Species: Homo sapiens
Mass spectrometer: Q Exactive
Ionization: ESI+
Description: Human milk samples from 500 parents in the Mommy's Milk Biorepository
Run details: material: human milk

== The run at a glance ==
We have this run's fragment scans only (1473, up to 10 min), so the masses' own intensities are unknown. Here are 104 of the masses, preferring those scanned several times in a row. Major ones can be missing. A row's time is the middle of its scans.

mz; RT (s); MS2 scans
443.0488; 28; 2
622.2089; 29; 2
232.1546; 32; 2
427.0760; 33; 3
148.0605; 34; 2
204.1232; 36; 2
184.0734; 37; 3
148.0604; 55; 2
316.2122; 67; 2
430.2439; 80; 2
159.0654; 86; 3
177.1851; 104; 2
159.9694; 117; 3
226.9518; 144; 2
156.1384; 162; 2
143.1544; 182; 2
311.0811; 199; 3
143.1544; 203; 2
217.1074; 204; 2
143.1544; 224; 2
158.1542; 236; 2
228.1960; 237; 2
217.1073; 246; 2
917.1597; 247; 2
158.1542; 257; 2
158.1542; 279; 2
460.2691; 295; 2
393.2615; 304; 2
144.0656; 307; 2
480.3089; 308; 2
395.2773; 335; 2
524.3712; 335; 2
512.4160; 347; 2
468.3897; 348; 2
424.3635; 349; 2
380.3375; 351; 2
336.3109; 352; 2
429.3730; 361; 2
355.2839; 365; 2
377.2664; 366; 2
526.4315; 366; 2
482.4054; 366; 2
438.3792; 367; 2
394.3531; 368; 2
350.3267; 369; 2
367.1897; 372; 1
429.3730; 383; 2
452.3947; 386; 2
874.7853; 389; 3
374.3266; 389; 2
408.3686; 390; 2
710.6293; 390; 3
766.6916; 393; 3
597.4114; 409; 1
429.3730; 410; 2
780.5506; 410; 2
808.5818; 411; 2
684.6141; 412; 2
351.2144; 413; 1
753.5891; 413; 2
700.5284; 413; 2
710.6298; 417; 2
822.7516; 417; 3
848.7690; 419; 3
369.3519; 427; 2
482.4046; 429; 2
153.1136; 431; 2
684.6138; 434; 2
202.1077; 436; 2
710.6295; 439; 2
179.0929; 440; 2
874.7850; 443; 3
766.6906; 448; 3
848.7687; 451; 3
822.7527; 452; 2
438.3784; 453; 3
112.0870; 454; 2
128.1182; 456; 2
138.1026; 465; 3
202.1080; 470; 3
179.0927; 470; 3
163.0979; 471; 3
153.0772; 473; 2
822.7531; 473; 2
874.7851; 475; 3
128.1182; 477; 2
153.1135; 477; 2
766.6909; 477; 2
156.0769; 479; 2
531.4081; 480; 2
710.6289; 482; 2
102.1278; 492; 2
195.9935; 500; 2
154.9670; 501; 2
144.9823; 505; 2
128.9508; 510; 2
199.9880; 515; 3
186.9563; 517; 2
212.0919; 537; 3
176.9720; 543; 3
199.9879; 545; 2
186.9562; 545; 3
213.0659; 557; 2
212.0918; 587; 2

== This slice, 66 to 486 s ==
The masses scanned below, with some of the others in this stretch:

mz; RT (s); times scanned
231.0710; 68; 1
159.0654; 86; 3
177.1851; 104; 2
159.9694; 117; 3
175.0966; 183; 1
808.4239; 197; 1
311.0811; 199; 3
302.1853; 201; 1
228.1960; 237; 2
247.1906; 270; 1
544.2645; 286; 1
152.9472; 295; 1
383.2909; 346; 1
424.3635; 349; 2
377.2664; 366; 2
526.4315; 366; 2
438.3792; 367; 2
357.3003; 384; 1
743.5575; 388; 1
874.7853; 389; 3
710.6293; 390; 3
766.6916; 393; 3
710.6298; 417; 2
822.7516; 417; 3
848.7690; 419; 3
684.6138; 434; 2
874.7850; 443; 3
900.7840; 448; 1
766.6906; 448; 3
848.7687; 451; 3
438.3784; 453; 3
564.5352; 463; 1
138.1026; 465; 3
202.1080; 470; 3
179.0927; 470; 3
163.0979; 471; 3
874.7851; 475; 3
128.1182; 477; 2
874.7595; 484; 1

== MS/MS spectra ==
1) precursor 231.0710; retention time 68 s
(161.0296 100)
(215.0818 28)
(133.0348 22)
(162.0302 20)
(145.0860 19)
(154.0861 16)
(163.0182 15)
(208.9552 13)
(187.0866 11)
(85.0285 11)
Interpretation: No annotation.

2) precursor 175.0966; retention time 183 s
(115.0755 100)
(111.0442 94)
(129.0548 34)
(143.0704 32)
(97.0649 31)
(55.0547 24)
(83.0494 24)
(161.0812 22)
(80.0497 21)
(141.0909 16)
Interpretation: Tentatively Dimethyl adipate, COC(=O)CCCCC(=O)OC (C8H14O4, [M+H]+).
Chance of each structure for C8H14O4 [M+H]+:
  0.60 Dimethyl adipate, COC(=O)CCCCC(=O)OC
  0.06 1,4-dimethoxybut-2-en-1-yl acetate, COCC=CC(OC)OC(C)=O
  0.03 Suberic acid, O=C(O)CCCCCCC(=O)O
  0.31 none of these
Peaks:
  m/z 161.0812 C7H13O4+ loss of CH2
  m/z 143.0704 C7H11O3+ loss of CH4O
  m/z 129.0548 C6H9O3+ loss of C2H6O
  m/z 115.0755 C6H11O2+ loss of C2H4O2
  m/z 111.0442 C6H7O2+
  m/z 97.0649 C6H9O+ loss of C2H6O3
  m/z 83.0494 C5H7O+ loss of C3H8O3
  m/z 55.0547 C4H7+ loss of C4H8O4

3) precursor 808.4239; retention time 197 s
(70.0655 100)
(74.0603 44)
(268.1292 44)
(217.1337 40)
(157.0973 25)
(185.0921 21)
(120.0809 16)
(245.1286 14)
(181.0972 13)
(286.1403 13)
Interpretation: Small ions: 157.0973 C7H13N2O2+, 120.0809 C8H10N+, 74.0603 C3H8NO+, 70.0655 C4H8N+. Often a marker: 120.0809 (phenylalanine immonium), 70.0655 (proline immonium); isomers are possible.

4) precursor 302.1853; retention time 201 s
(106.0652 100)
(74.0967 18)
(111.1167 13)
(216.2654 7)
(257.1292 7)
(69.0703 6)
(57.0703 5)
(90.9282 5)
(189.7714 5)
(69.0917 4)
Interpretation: Small ions: 111.1167 C8H15+, 106.0652 C7H8N+, 74.0967 C4H12N+, 69.0703 C5H9+, 57.0703 C4H9+.

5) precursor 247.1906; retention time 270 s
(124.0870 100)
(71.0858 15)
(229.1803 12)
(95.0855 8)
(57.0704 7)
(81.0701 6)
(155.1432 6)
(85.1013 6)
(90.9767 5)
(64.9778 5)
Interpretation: The ion is C13H27O4+.

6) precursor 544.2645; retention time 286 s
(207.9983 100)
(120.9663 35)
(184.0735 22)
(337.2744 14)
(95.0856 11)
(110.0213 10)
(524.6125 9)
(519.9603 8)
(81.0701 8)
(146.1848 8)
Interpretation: Probably LPS 18:2, C24H44NO9P, as [M+Na]+. This ion alone may not settle the call.
Peaks:
  m/z 337.2744 C21H37O3+
  m/z 207.9983 C3H8NNaO6P+
  m/z 110.0213 C3H5NNaO2+
  m/z 95.0856 C7H11+
  m/z 81.0701 C6H9+

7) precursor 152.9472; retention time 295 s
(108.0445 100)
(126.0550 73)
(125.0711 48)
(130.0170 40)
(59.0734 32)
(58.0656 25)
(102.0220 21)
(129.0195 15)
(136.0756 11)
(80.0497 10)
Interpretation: No confident match or formula.

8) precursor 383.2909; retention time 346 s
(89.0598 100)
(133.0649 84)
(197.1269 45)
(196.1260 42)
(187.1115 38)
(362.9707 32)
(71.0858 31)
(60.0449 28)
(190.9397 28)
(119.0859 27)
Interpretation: Small ions: 119.0859 C9H11+, 89.0598 C4H9O2+, 71.0858 C5H11+, 60.0449 C2H6NO+. Often a marker: 89.0598 (polyethylene glycol unit); isomers are possible.

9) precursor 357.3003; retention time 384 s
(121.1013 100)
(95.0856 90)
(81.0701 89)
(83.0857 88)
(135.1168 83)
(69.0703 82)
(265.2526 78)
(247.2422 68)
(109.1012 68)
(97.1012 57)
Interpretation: Tentatively the lipid MG 18:1 (C21H40O4, [M+H]+).
Peaks:
  m/z 265.2526 C18H33O+ loss of C3H8O3
  m/z 247.2422 C18H31+
  m/z 135.1168 C10H15+
  m/z 121.1013 C9H13+
  m/z 109.1012 C8H13+
  m/z 97.1012 C7H13+
  m/z 95.0856 C7H11+
  m/z 83.0857 C6H11+
  m/z 81.0701 C6H9+
  m/z 69.0703 C5H9+

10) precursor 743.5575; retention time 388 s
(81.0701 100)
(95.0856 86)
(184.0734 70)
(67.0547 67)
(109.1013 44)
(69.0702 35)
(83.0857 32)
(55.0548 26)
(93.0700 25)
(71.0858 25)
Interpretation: Small ions: 109.1013 C8H13+, 95.0856 C7H11+, 93.0700 C7H9+, 83.0857 C6H11+, 81.0701 C6H9+, 71.0858 C5H11+, 69.0702 C5H9+, 67.0547 C5H7+. Candidate ion formulas, none certain: C42H80O8P+, score 0.19.

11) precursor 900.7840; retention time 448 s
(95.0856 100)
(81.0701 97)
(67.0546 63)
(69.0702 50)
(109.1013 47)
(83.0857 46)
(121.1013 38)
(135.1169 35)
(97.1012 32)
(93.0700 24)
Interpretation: Small ions: 135.1169 C10H15+, 121.1013 C9H13+, 109.1013 C8H13+, 97.1012 C7H13+, 95.0856 C7H11+, 93.0700 C7H9+, 83.0857 C6H11+, 81.0701 C6H9+, 69.0702 C5H9+, 67.0546 C5H7+.

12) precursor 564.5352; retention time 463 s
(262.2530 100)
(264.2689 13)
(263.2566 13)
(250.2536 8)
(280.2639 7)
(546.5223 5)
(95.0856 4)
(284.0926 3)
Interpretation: Tentatively the lipid Cer 36:2;O2 (C36H69NO3, [M+H]+).
Peaks:
  m/z 280.2639 C18H34NO+
  m/z 264.2689 C18H34N+
  m/z 262.2530 C18H32N+
  m/z 250.2536 C17H32N+
  m/z 95.0856 C7H11+

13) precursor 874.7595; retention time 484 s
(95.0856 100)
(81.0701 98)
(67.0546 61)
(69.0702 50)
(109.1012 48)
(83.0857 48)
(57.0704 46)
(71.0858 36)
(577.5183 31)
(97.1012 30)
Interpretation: Small ions: 109.1012 C8H13+, 97.1012 C7H13+, 95.0856 C7H11+, 83.0857 C6H11+, 81.0701 C6H9+, 71.0858 C5H11+, 69.0702 C5H9+, 67.0546 C5H7+, 57.0704 C4H9+.

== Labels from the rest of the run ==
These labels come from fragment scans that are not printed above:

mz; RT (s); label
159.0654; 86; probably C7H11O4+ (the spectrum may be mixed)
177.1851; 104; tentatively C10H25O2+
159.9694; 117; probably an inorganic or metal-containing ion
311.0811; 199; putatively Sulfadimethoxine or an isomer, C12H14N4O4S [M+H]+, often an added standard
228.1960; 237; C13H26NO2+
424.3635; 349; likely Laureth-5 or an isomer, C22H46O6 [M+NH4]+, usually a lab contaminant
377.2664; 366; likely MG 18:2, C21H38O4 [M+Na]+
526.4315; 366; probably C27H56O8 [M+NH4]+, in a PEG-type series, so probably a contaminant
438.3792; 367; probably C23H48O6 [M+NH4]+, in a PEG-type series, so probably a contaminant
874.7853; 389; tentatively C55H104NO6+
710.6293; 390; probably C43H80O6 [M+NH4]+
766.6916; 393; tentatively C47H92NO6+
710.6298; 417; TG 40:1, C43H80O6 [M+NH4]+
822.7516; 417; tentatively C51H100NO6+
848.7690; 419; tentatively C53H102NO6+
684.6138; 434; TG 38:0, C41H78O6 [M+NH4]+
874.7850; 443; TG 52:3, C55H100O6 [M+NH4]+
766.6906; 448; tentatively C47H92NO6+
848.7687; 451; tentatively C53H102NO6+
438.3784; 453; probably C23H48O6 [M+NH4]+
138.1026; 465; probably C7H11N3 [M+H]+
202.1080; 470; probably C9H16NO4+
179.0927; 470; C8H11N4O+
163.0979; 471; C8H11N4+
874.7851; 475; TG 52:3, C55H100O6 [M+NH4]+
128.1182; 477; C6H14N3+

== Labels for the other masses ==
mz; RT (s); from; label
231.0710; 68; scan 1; not assigned
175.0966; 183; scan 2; tentatively Dimethyl adipate, C8H14O4 [M+H]+, usually a lab contaminant
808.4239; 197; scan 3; not assigned
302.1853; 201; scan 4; not assigned
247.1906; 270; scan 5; probably C13H27O4+
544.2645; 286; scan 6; likely LPS 18:2, C24H44NO9P [M+Na]+
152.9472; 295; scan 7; not assigned
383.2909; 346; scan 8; not assigned
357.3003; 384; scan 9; tentatively MG 18:1, C21H40O4 [M+H]+
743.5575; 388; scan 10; not assigned
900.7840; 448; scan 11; not assigned
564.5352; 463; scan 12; tentatively Cer 36:2;O2, C36H69NO3 [M+H]+
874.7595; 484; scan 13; not assigned